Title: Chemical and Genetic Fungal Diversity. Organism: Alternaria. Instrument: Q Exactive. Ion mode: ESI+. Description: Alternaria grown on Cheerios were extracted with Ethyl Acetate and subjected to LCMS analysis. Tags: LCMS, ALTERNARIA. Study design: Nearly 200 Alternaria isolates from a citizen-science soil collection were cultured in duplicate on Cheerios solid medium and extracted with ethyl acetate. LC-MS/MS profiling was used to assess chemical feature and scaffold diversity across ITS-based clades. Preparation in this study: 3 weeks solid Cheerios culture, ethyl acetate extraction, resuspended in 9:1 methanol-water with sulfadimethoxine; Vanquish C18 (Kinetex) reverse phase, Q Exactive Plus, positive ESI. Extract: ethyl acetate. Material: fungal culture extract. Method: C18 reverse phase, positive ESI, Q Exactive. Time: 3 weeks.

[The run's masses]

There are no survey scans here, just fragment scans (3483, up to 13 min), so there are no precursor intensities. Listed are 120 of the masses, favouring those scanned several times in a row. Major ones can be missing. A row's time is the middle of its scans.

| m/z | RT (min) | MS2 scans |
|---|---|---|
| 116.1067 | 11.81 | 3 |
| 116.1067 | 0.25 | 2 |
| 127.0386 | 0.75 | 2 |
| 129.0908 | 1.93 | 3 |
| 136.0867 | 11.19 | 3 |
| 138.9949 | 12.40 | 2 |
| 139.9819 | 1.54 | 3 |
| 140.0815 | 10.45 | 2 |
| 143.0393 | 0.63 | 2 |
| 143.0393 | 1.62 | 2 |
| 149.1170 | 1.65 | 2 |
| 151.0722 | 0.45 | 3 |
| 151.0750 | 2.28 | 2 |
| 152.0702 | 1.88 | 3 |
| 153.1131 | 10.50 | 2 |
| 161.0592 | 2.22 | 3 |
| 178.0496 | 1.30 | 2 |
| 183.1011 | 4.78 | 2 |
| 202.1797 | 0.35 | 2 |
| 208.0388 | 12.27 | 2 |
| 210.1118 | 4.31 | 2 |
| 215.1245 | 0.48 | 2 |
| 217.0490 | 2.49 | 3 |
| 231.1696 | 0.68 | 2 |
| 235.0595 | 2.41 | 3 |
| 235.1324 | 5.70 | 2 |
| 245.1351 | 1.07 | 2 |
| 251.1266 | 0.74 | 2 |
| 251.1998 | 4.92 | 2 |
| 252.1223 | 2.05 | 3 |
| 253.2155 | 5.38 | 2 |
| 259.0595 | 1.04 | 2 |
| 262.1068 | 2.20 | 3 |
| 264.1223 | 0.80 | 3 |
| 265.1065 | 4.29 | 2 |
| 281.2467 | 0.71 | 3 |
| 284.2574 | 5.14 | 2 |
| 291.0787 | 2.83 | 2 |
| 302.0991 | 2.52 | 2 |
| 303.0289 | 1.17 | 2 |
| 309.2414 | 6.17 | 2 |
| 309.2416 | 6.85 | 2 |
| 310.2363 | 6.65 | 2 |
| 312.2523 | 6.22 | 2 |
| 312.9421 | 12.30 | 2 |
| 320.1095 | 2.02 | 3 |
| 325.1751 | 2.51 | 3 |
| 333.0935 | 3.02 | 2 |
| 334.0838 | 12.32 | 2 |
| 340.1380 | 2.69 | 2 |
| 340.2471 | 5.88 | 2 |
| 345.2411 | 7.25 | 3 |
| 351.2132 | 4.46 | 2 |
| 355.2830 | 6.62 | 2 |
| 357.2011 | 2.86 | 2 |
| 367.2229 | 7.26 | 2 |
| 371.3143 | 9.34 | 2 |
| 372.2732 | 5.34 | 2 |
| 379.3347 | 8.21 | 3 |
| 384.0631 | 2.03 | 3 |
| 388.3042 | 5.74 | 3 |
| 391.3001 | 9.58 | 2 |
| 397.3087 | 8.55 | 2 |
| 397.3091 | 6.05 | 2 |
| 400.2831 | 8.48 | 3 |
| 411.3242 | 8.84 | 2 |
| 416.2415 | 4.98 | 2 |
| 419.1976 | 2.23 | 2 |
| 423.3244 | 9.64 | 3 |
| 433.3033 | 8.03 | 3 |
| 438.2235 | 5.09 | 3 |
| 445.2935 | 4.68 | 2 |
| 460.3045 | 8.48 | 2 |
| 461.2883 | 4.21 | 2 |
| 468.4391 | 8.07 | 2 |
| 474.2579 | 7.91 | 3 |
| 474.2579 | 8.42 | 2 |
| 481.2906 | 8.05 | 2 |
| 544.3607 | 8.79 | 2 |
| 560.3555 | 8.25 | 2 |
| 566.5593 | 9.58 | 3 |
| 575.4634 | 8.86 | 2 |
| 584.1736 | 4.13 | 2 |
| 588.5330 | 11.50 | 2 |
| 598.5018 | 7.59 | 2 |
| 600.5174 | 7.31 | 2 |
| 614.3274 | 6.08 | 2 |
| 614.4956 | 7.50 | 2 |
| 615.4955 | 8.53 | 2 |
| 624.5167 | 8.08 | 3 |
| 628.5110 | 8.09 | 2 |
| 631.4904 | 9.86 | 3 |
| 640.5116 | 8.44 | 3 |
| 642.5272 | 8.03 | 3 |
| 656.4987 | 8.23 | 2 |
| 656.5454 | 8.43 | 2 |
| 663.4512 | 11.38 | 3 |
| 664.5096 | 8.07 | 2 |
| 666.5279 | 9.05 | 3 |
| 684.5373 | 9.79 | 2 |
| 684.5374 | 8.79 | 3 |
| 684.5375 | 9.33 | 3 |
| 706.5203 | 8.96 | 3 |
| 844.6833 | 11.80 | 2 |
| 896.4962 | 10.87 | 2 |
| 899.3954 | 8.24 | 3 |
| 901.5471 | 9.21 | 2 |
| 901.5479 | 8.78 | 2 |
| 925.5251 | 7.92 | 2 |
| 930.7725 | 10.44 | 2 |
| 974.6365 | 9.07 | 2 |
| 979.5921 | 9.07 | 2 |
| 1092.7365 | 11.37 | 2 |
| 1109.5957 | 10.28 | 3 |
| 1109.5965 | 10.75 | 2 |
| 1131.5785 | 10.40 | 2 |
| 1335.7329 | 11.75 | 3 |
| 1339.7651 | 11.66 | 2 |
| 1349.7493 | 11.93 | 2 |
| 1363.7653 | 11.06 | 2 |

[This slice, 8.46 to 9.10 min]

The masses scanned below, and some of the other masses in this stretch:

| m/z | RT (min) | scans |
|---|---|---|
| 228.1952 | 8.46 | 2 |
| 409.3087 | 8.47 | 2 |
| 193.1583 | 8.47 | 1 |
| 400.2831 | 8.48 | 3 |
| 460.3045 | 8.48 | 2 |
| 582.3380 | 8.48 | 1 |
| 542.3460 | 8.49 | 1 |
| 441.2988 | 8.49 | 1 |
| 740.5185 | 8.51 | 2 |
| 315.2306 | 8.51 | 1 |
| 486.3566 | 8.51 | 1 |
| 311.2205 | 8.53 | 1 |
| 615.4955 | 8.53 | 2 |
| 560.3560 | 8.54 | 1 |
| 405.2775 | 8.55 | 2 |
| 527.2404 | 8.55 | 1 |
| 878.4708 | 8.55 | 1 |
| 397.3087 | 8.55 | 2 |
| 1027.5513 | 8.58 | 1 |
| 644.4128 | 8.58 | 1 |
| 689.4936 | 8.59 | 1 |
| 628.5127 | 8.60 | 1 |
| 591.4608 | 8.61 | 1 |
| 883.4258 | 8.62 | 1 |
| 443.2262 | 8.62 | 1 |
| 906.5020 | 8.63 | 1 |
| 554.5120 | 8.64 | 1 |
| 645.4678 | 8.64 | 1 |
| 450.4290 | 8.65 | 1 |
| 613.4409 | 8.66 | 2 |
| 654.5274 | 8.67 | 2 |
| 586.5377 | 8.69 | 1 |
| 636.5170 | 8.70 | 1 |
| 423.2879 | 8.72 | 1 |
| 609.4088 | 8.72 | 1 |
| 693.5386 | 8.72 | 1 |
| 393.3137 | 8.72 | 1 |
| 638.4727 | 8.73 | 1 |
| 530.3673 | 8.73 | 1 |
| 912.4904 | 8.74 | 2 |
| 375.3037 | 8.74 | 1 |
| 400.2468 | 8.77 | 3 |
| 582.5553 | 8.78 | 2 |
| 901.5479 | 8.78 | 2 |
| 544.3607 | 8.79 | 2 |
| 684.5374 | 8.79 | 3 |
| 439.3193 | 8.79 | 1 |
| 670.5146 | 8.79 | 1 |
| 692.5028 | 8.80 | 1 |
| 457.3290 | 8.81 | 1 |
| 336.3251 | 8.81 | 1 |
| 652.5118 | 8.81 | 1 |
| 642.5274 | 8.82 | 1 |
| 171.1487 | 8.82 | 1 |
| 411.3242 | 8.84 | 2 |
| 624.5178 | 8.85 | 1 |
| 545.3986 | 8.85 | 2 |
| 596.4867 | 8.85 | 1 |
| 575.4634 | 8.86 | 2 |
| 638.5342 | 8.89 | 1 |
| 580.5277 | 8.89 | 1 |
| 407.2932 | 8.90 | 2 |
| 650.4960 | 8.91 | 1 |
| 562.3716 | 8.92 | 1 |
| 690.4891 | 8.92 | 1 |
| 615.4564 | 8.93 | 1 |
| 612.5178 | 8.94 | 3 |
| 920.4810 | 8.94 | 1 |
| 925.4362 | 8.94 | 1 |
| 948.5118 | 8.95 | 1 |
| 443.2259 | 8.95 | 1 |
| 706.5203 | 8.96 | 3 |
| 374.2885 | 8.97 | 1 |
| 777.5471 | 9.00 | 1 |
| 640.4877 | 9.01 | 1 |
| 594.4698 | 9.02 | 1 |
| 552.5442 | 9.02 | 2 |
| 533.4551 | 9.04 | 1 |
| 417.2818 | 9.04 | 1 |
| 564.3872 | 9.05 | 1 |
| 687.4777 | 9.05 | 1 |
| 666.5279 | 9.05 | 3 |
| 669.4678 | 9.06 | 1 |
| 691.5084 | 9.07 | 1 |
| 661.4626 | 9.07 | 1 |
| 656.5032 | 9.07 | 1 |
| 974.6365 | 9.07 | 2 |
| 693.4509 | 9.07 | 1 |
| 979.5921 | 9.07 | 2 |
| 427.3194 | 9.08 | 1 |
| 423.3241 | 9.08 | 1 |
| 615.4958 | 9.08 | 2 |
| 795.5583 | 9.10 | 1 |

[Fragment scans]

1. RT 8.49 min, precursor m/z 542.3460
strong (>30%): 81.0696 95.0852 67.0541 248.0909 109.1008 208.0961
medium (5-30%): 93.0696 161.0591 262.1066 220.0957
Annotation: Tentative composition C32H48NO6+. Confidence 0.77.
Fragment ions:
  m/z 262.1066 C14H16NO4+
  m/z 248.0909 C13H14NO4+
  m/z 220.0957 C12H14NO3+
  m/z 208.0961 C11H14NO3+
  m/z 161.0591 C10H9O2+
  m/z 109.1008 C8H13+
  m/z 95.0852 C7H11+
  m/z 93.0696 C7H9+
  m/z 81.0696 C6H9+
  m/z 67.0541 C5H7+

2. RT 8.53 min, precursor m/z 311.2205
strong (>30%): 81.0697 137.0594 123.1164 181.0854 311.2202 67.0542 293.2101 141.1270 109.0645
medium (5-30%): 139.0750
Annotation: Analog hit: 8-hydroxy-8-(3-octyloxiran-2-yl)octanoic acid | CCCCCCCCC1OC1C(O)CCCCCCC(=O)O | [M+H-2H2O]+ | delta +31.9898 | +O2. (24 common, 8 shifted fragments) That gives C18H31O4+. The formula is firmer than the structure.
Fragment ions:
  m/z 311.2202 C18H31O4+ precursor
  m/z 293.2101 C18H29O3+ loss of H2O
  m/z 181.0854 C10H13O3+ loss of C8H18O
  m/z 141.1270 C9H17O+ loss of C9H14O3
  m/z 139.0750 C8H11O2+ loss of C10H20O2
  m/z 137.0594 C8H9O2+ loss of C10H22O2
  m/z 123.1164 C9H15+ loss of C9H16O4
  m/z 109.0645 C7H9O+
  m/z 81.0697 C6H9+
  m/z 67.0542 C5H7+

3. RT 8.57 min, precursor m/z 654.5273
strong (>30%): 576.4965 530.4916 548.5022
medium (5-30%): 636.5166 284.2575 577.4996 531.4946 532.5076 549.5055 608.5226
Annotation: Likely formula C38H71NO7 ([M+H]+, ion C38H72NO7+). Confidence 0.94.
Fragment ions:
  m/z 636.5166 C38H70NO6+ loss of H2O
  m/z 608.5226 C37H70NO5+ loss of CH2O2
  m/z 576.4965 C36H66NO4+ loss of C2H6O3
  m/z 548.5022 C35H66NO3+ loss of C3H6O4
  m/z 532.5076 C35H66NO2+ loss of C3H6O5
  m/z 530.4916 C35H64NO2+ loss of C3H8O5
  m/z 284.2575 C17H34NO2+

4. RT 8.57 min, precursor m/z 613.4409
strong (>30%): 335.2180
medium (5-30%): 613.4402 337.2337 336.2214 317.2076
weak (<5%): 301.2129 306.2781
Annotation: Tentative composition C33H61N2O8+. A better scan would help confirm this.

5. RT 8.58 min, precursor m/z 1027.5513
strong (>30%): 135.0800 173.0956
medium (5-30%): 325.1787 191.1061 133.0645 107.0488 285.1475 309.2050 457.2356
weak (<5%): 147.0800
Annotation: Tentative composition C63H79O12+. Confidence 0.52.
Fragment ions:
  m/z 457.2356 C30H33O4+
  m/z 325.1787 C21H25O3+
  m/z 309.2050 C18H29O4+
  m/z 285.1475 C18H21O3+
  m/z 191.1061 C12H15O2+
  m/z 173.0956 C12H13O+
  m/z 147.0800 C10H11O+
  m/z 135.0800 C9H11O+
  m/z 133.0645 C9H9O+
  m/z 107.0488 C7H7O+

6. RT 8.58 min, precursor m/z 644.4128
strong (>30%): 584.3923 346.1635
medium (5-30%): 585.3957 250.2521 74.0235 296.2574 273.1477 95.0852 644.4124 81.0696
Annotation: Tentative composition C37H58NO8+. Confidence 0.82.
Fragment ions:
  m/z 644.4124 C37H58NO8+ precursor
  m/z 584.3923 C35H54NO6+ loss of C2H4O2
  m/z 346.1635 C19H24NO5+
  m/z 296.2574 C18H34NO2+
  m/z 273.1477 C17H21O3+
  m/z 250.2521 C17H32N+
  m/z 95.0852 C7H11+
  m/z 81.0696 C6H9+
  m/z 74.0235 C2H4NO2+

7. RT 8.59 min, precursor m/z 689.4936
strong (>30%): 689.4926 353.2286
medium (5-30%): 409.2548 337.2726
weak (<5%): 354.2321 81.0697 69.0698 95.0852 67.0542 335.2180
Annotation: Tentative composition C39H70NaO8+. Another ion of the same compound would help confirm this. Confidence 0.76.
Fragment ions:
  m/z 689.4926 C39H70NaO8+ precursor
  m/z 409.2548 C21H38NaO6+
  m/z 353.2286 C18H34NaO5+
  m/z 337.2726 C21H37O3+
  m/z 335.2180 C18H32NaO4+
  m/z 95.0852 C7H11+
  m/z 81.0697 C6H9+
  m/z 69.0698 C5H9+
  m/z 67.0542 C5H7+

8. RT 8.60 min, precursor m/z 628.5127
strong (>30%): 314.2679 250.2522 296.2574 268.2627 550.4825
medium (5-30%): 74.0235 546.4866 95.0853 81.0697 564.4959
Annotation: Likely formula C36H69NO7 ([M+H]+, ion C36H70NO7+). Confidence 0.84.
Fragment ions:
  m/z 564.4959 C35H66NO4+ loss of CH2O2 + H2O
  m/z 550.4825 C34H64NO4+ loss of C2H6O3
  m/z 546.4866 C35H64NO3+
  m/z 314.2679 C18H36NO3+
  m/z 296.2574 C18H34NO2+
  m/z 268.2627 C17H34NO+
  m/z 250.2522 C17H32N+
  m/z 95.0853 C7H11+
  m/z 81.0697 C6H9+
  m/z 74.0235 C2H4NO2+

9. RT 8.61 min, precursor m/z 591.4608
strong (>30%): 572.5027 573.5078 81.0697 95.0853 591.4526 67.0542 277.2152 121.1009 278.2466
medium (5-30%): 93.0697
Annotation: Tentative composition C36H63O6+. A better scan would help confirm this. Confidence 0.70.
Fragment ions:
  m/z 277.2152 C18H29O2+
  m/z 95.0853 C7H11+
  m/z 93.0697 C7H9+
  m/z 81.0697 C6H9+
  m/z 67.0542 C5H7+

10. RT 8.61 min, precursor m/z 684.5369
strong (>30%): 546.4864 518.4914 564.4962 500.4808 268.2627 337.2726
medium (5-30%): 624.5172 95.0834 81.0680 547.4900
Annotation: Tentative composition C39H74NO8+. Confidence 0.77.
Fragment ions:
  m/z 624.5172 C37H70NO6+ loss of C2H4O2
  m/z 564.4962 C35H66NO4+ loss of C4H8O4
  m/z 546.4864 C35H64NO3+ loss of C4H10O5
  m/z 518.4914 C34H64NO2+ loss of C5H10O6
  m/z 500.4808 C34H62NO+ loss of C5H12O7
  m/z 337.2726 C21H37O3+
  m/z 268.2627 C17H34NO+

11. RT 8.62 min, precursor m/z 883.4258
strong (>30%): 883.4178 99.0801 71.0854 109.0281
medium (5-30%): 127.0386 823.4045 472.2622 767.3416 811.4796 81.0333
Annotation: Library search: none. No formula scored well. Neutral losses: C2H4O2 to 823.4045. Fragments with one fitting formula: 127.0386 C6H7O3+, 109.0281 C6H5O2+, 99.0801 C6H11O+, 81.0333 C5H5O+, 71.0854 C5H11+.

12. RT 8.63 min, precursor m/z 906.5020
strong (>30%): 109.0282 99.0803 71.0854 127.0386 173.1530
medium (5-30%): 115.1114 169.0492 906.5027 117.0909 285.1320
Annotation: Tentative composition C44H76NO18+. Confidence 0.69.
Fragment ions:
  m/z 906.5027 C44H76NO18+ precursor
  m/z 285.1320 C14H21O6+
  m/z 173.1530 C10H21O2+
  m/z 169.0492 C8H9O4+
  m/z 127.0386 C6H7O3+
  m/z 117.0909 C6H13O2+
  m/z 115.1114 C7H15O+
  m/z 109.0282 C6H5O2+
  m/z 99.0803 C6H11O+
  m/z 71.0854 C5H11+

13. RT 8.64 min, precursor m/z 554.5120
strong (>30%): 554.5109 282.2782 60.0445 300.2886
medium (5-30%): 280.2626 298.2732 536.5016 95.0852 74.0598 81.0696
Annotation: Ion formula C34H68NO4+; adduct and structure open. Confidence 1.00.
Fragment ions:
  m/z 554.5109 C34H68NO4+ precursor
  m/z 536.5016 C34H66NO3+ loss of H2O
  m/z 300.2886 C18H38NO2+
  m/z 298.2732 C18H36NO2+
  m/z 282.2782 C18H36NO+
  m/z 280.2626 C18H34NO+
  m/z 95.0852 C7H11+
  m/z 81.0696 C6H9+
  m/z 74.0598 C3H8NO+
  m/z 60.0445 C2H6NO+

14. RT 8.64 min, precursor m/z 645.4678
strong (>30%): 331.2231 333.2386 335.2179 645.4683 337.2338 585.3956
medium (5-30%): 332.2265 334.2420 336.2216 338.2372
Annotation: Likely formula C37H66O7 ([M+Na]+, ion C37H66NaO7+). Confidence 0.83. Class: Fatty Acyls.
Fragment ions:
  m/z 645.4683 C37H66NaO7+ precursor
  m/z 337.2338 C18H34NaO4+
  m/z 335.2179 C18H32NaO4+
  m/z 333.2386 C19H34NaO3+
  m/z 331.2231 C19H32NaO3+

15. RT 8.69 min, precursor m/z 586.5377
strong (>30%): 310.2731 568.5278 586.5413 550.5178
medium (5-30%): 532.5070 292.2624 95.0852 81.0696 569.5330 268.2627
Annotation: Tentatively the lipid Cer 35:0;O4 (C35H71NO5, [M+H]+). Confidence 0.51.
Fragment ions:
  m/z 586.5413 C35H72NO5+ precursor
  m/z 568.5278 C35H70NO4+ loss of H2O
  m/z 550.5178 C35H68NO3+ loss of 2 H2O
  m/z 532.5070 C35H66NO2+ loss of 3 H2O
  m/z 310.2731 C19H36NO2+
  m/z 292.2624 C19H34NO+
  m/z 268.2627 C17H34NO+
  m/z 95.0852 C7H11+
  m/z 81.0696 C6H9+

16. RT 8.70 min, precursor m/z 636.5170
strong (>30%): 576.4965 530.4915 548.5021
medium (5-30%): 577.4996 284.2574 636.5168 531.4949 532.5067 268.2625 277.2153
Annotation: Comes out with scan 3, and the two masses fit one molecule, C38H71NO7, as [M+H]+ there and [M+H-H2O]+ here. The ion is then C38H70NO6+.
Fragment ions:
  m/z 636.5168 C38H70NO6+ precursor
  m/z 576.4965 C36H66NO4+ loss of C2H4O2
  m/z 548.5021 C35H66NO3+ loss of C3H4O3
  m/z 532.5067 C35H66NO2+ loss of C3H4O4
  m/z 530.4915 C35H64NO2+ loss of C3H6O4
  m/z 284.2574 C17H34NO2+
  m/z 277.2153 C18H29O2+
  m/z 268.2625 C17H34NO+

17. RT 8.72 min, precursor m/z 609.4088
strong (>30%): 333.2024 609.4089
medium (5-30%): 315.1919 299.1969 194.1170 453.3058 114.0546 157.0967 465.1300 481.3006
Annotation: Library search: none. No formula scored well. Fragments with one fitting formula: 157.0967 C7H13N2O2+, 114.0546 C5H8NO2+.

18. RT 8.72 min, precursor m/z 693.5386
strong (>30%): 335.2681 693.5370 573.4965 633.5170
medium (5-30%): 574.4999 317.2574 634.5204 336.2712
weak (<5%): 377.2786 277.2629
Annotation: Tentative composition C40H73N2O7+. Another ion of the same compound would help confirm this. Confidence 0.54.
Fragment ions:
  m/z 693.5370 C40H73N2O7+ precursor
  m/z 633.5170 C38H69N2O5+ loss of C2H4O2
  m/z 573.4965 C36H65N2O3+ loss of C4H8O4
  m/z 377.2786 C22H37N2O3+
  m/z 335.2681 C20H35N2O2+
  m/z 317.2574 C20H33N2O+

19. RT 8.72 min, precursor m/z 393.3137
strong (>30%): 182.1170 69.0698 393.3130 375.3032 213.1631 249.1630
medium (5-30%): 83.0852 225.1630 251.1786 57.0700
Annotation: Ion formula C28H41O+; adduct and structure open. Confidence 0.96. Class: Steroids and steroid derivatives.
Fragment ions:
  m/z 393.3130 C28H41O+ precursor
  m/z 375.3032 C28H39+ loss of H2O
  m/z 251.1786 C19H23+ loss of C9H18O
  m/z 249.1630 C19H21+ loss of C9H20O
  m/z 225.1630 C17H21+ loss of C11H20O
  m/z 213.1631 C16H21+ loss of C12H20O
  m/z 83.0852 C6H11+
  m/z 69.0698 C5H9+
  m/z 57.0700 C4H9+

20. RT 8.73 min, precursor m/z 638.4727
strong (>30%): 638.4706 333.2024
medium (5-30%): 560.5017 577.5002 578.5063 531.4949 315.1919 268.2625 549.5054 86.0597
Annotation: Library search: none. No formula scored well. Fragments with one fitting formula: 86.0597 C4H8NO+.

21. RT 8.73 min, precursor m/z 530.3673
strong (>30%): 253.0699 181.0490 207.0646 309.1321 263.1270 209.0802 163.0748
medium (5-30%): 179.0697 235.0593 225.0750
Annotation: Likely formula C28H48O8 ([M+NH4]+, ion C28H52NO8+). Confidence 0.87.
Fragment ions:
  m/z 263.1270 C15H19O4+
  m/z 253.0699 C12H13O6+
  m/z 235.0593 C12H11O5+
  m/z 225.0750 C11H13O5+
  m/z 209.0802 C11H13O4+
  m/z 207.0646 C11H11O4+
  m/z 181.0490 C9H9O4+
  m/z 179.0697 C10H11O3+
  m/z 163.0748 C10H11O2+

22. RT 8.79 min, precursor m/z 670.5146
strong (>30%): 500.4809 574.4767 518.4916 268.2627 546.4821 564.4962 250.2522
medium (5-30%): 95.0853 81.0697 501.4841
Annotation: Tentative composition C38H73NO6P+.
Fragment ions:
  m/z 518.4916 C34H64NO2+ loss of C4H9O4P
  m/z 500.4809 C34H62NO+ loss of C4H11O5P
  m/z 268.2627 C17H34NO+
  m/z 250.2522 C17H32N+
  m/z 95.0853 C7H11+
  m/z 81.0697 C6H9+

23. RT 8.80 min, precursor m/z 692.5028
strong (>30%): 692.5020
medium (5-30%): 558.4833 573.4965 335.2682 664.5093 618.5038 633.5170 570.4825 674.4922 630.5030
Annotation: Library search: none. Candidate ion formulas, none certain: C35H70N3O10+ 0.12. Neutral losses: H2O to 674.4922, CO to 664.5093, C2H2O3 to 618.5038.

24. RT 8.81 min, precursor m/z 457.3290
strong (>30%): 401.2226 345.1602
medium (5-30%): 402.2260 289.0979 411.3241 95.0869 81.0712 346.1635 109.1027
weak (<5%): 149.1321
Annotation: Tentative composition C29H45O4+. A better scan would help confirm this. Much of the strong signal is not assigned to this ion.

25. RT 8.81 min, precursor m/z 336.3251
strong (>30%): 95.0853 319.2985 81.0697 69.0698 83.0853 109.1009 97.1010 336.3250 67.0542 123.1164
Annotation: Tentatively the lipid FA 22:2 amide (C22H41NO, [M+H]+). Confidence 0.92.
Fragment ions:
  m/z 336.3250 C22H42NO+ precursor
  m/z 319.2985 C22H39O+ loss of NH3
  m/z 123.1164 C9H15+
  m/z 109.1009 C8H13+
  m/z 97.1010 C7H13+
  m/z 95.0853 C7H11+
  m/z 83.0853 C6H11+
  m/z 81.0697 C6H9+
  m/z 69.0698 C5H9+
  m/z 67.0542 C5H7+

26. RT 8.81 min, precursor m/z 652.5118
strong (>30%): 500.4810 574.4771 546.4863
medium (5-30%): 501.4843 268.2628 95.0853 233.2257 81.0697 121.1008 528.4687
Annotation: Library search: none. No formula scored well. Fragments with one fitting formula: 95.0853 C7H11+, 81.0697 C6H9+.

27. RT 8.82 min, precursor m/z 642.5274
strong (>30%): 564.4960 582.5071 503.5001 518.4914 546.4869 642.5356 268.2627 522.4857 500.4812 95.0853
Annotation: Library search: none. No formula scored well. Neutral losses: C2H4O2 to 582.5071. Fragments with one fitting formula: 95.0853 C7H11+.

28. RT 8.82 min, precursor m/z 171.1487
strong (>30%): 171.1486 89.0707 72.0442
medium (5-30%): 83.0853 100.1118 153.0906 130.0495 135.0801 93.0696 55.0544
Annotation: Tentatively 3-Cyclohexyl-1,1-dimethylurea, CN(C)C(=O)NC1CCCCC1 (C9H18N2O, [M+H]+). Confidence 0.63.
Possible structures for C9H18N2O [M+H]+ (probability):
  3-Cyclohexyl-1,1-dimethylurea, CN(C)C(=O)NC1CCCCC1: 63%
  not listed: 37%
Fragment ions:
  m/z 171.1486 C9H19N2O+ precursor
  m/z 100.1118 C6H14N+ loss of C3H5NO
  m/z 93.0696 C7H9+
  m/z 89.0707 C3H9N2O+ loss of C6H10
  m/z 83.0853 C6H11+ loss of C3H8N2O
  m/z 72.0442 C3H6NO+ loss of C6H13N
  m/z 55.0544 C4H7+ loss of C5H12N2O

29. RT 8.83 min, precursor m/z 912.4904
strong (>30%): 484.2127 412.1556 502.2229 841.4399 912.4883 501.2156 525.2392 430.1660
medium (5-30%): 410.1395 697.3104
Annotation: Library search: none. No formula scored well.

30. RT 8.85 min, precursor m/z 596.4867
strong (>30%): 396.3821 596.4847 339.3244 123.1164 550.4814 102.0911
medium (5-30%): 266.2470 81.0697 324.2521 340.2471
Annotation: Ion formula C35H66NO6+; adduct and structure open. Confidence 0.93. Class: Fatty Acyls.
Fragment ions:
  m/z 596.4847 C35H66NO6+ precursor
  m/z 550.4814 C34H64NO4+ loss of CH2O2
  m/z 396.3821 C25H50NO2+
  m/z 340.2471 C19H34NO4+
  m/z 339.3244 C22H43O2+
  m/z 324.2521 C19H34NO3+
  m/z 266.2470 C17H32NO+
  m/z 123.1164 C9H15+
  m/z 102.0911 C5H12NO+
  m/z 81.0697 C6H9+

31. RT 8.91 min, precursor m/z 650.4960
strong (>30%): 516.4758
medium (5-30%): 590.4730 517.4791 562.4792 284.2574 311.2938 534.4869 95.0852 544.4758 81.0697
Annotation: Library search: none. No formula scored well. Fragments with one fitting formula: 95.0852 C7H11+, 81.0697 C6H9+.

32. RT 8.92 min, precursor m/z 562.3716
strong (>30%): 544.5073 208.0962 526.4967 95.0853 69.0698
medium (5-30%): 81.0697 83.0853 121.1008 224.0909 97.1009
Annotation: Ion formula C32H52NO7+; adduct and structure open. A better scan would help confirm this. Confidence 0.95.
Fragment ions:
  m/z 224.0909 C11H14NO4+
  m/z 208.0962 C11H14NO3+
  m/z 97.1009 C7H13+
  m/z 95.0853 C7H11+
  m/z 83.0853 C6H11+
  m/z 81.0697 C6H9+
  m/z 69.0698 C5H9+

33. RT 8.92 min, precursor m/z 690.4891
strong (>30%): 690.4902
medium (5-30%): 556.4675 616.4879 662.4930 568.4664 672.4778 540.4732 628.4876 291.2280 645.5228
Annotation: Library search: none. No formula scored well. Neutral losses: H2O to 672.4778, CO to 662.4930, C2H2O3 to 616.4879.

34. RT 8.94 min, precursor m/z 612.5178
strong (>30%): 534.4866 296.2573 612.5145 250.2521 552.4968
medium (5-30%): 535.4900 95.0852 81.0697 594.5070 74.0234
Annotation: C36H70NO6+ fits the precursor's mass; [M+H]+ of C36H69NO6. Structure not assigned.
Fragment ions:
  m/z 612.5145 C36H70NO6+ precursor
  m/z 594.5070 C36H68NO5+ loss of H2O
  m/z 552.4968 C34H66NO4+ loss of C2H4O2
  m/z 534.4866 C34H64NO3+ loss of C2H6O3
  m/z 296.2573 C18H34NO2+
  m/z 250.2521 C17H32N+
  m/z 95.0852 C7H11+
  m/z 81.0697 C6H9+
  m/z 74.0234 C2H4NO2+

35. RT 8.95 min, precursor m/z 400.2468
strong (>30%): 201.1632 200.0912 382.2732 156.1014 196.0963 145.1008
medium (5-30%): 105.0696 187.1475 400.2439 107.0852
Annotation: Likely formula C24H33NO4 ([M+H]+, ion C24H34NO4+). Confidence 0.98.
Possible structures for C24H33NO4 [M+H]+ (probability):
  CC=CC=CC1C=CC2CC(C)CCC2C1(C)C(=O)C1C(=O)NC(C(C)O)C1=O: 17%
  CC=CC=CC1C=CC2CC(C)CCC2C1(C)C(=O)C1=C(O)C(CO)N(C)C1=O (in silico): 7%
  not listed: 76%
Fragment ions:
  m/z 400.2439 C24H34NO4+ precursor
  m/z 201.1632 C15H21+ loss of C9H13NO4
  m/z 200.0912 C9H14NO4+
  m/z 196.0963 C10H14NO3+
  m/z 187.1475 C14H19+
  m/z 156.1014 C8H14NO2+
  m/z 145.1008 C11H13+
  m/z 107.0852 C8H11+
  m/z 105.0696 C8H9+

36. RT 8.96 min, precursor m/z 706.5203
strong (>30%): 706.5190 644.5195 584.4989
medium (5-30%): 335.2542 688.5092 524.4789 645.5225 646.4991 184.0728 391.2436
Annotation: Likely formula C39H73NO8 ([M+Na]+, ion C39H73NNaO8+). Confidence 0.85.
Fragment ions:
  m/z 706.5190 C39H73NNaO8+ precursor
  m/z 688.5092 C39H71NNaO7+ loss of H2O
  m/z 646.4991 C37H69NNaO6+ loss of C2H4O2
  m/z 644.5195 C38H71NNaO5+ loss of CH2O3
  m/z 584.4989 C36H67NNaO3+ loss of C3H6O5
  m/z 524.4789 C34H63NNaO+ loss of C5H10O7
  m/z 391.2436 C21H36NaO5+
  m/z 335.2542 C19H36NaO3+

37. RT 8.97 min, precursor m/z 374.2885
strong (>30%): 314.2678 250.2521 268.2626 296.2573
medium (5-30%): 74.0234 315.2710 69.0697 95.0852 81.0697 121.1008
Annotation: Likely formula C20H39NO5 ([M+H]+, ion C20H40NO5+). Confidence 0.96. Class: Carboxylic acids and derivatives.
Possible structures for C20H39NO5 [M+H]+ (probability):
  CCCCCCCCCCCCCC(CC(O)C(N)C(=O)O)OC(C)=O (in silico): 12%
  not listed: 88%
Fragment ions:
  m/z 314.2678 C18H36NO3+ loss of C2H4O2
  m/z 296.2573 C18H34NO2+ loss of C2H6O3
  m/z 268.2626 C17H34NO+ loss of C3H6O4
  m/z 250.2521 C17H32N+ loss of C3H8O5
  m/z 95.0852 C7H11+
  m/z 81.0697 C6H9+
  m/z 74.0234 C2H4NO2+
  m/z 69.0697 C5H9+

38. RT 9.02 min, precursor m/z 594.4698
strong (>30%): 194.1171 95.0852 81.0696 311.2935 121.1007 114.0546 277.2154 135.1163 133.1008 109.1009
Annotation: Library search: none. Candidate ion formulas, none certain: C35H64NO6+ 0.43. Fragments with one fitting formula: 135.1163 C10H15+, 133.1008 C10H13+, 114.0546 C5H8NO2+, 109.1009 C8H13+, 95.0852 C7H11+, 81.0696 C6H9+.

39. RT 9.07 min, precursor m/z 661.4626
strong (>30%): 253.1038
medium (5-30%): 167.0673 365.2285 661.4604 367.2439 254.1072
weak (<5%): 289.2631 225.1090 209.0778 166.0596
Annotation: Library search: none. No formula scored well.

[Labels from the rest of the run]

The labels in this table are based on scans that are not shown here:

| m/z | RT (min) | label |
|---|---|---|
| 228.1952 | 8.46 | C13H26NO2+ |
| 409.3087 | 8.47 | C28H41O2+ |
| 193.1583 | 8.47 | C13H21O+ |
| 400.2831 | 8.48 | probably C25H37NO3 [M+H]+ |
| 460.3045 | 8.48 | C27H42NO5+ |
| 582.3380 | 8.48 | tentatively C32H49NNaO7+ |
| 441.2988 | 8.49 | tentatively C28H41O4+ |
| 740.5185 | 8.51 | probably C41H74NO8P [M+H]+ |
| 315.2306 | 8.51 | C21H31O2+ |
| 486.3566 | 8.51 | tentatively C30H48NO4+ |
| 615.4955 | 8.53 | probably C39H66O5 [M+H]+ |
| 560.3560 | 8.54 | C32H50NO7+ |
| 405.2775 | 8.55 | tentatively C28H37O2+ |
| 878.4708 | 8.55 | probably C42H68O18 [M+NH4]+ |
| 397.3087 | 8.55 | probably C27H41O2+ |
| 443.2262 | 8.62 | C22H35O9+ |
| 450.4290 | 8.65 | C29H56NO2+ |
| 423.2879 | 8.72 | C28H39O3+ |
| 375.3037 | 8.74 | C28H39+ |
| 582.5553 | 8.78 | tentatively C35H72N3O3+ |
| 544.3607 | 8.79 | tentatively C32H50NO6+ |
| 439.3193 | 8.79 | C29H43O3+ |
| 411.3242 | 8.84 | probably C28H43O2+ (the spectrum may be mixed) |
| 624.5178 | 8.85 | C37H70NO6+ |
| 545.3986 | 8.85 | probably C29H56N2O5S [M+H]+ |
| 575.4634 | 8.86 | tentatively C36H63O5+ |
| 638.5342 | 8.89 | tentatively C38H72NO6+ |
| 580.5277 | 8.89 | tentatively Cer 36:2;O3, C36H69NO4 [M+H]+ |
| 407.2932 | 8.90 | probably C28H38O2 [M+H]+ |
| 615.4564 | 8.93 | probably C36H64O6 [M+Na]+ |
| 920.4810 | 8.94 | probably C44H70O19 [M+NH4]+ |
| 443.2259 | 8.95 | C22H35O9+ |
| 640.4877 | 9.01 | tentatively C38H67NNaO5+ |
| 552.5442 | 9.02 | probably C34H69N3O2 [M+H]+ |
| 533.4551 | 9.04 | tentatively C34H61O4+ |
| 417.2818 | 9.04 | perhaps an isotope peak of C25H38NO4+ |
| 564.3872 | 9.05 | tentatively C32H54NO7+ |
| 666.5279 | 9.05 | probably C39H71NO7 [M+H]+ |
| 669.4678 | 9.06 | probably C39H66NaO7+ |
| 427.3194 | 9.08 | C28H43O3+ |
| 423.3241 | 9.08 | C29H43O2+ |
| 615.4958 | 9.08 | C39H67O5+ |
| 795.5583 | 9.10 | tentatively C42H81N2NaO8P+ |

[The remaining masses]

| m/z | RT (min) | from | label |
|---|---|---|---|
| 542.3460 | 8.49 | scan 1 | tentatively C32H48NO6+ |
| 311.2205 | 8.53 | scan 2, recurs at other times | C18H31O4+ (perhaps background, or a peak's tail) |
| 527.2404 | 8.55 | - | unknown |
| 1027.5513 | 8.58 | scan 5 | tentatively C63H79O12+ |
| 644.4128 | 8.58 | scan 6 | tentatively C37H58NO8+ |
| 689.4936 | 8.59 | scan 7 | tentatively C39H70NaO8+ |
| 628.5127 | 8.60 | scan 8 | probably C36H69NO7 [M+H]+ |
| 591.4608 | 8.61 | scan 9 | tentatively C36H63O6+ |
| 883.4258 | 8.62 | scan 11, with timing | probably [M+Na]+ of the molecule that gives 878.4708 (C42H68O18) |
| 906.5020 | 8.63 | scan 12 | tentatively C44H76NO18+ |
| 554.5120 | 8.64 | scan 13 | C34H68NO4+ |
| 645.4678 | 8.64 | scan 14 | probably C37H66O7 [M+Na]+ |
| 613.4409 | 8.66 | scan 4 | tentatively C33H61N2O8+ |
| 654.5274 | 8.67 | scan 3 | probably C38H71NO7 [M+H]+ |
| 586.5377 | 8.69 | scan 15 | tentatively Cer 35:0;O4, C35H71NO5 [M+H]+ |
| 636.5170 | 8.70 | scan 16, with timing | probably [M+H-H2O]+ of the molecule that gives 654.5274 (C38H71NO7) |
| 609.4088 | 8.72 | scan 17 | unknown |
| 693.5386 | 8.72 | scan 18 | tentatively C40H73N2O7+ |
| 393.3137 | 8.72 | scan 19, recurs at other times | C28H41O+ (perhaps background, or a peak's tail) |
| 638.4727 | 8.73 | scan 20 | unknown |
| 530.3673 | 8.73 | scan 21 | probably C28H48O8 [M+NH4]+ |
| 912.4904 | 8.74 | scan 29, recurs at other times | unknown (perhaps background, or a peak's tail) |
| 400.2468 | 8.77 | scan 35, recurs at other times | probably C24H33NO4 [M+H]+ (perhaps background, or a peak's tail) |
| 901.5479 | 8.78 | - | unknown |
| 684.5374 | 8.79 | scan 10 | tentatively C39H74NO8+ |
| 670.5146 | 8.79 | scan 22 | tentatively C38H73NO6P+ |
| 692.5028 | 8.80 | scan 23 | unknown |
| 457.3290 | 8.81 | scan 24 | tentatively C29H45O4+ (the spectrum may be mixed) |
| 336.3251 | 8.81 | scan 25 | tentatively FA 22:2 amide, C22H41NO [M+H]+, usually a lab contaminant |
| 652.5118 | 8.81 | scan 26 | unknown |
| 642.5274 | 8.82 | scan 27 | unknown |
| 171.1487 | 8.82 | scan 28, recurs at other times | tentatively 3-Cyclohexyl-1,1-dimethylurea, C9H18N2O [M+H]+ (perhaps background, or a peak's tail) |
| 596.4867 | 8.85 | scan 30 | C35H66NO6+ |
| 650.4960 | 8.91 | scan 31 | unknown |
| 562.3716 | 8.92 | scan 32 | probably C32H52NO7+ |
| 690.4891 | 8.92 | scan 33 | unknown |
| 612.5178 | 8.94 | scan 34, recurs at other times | probably C36H69NO6 [M+H]+ (perhaps background, or a peak's tail) |
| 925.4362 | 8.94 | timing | probably [M+Na]+ of the molecule that gives 920.4810 (C44H70O19) |
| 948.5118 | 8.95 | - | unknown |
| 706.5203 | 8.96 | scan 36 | probably C39H73NO8 [M+Na]+ |
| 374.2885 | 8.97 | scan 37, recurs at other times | probably C20H39NO5 [M+H]+ (perhaps background, or a peak's tail) |
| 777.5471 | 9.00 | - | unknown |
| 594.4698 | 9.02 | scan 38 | unknown |
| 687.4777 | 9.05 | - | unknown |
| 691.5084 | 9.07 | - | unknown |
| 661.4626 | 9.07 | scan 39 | unknown |
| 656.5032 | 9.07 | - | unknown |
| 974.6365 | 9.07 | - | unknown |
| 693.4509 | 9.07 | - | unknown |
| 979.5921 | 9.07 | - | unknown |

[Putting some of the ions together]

- At 8.55 min, 2 masses probably come from one molecule, C42H68O18: 878.4708 [M+NH4]+ and 883.4258 [M+Na]+.
- At 8.67 min, 2 masses probably come from one molecule, C38H71NO7: 654.5274 [M+H]+ and 636.5170 [M+H-H2O]+.
- At 8.94 min, 2 masses probably come from one molecule, C44H70O19: 920.4810 [M+NH4]+ and 925.4362 [M+Na]+.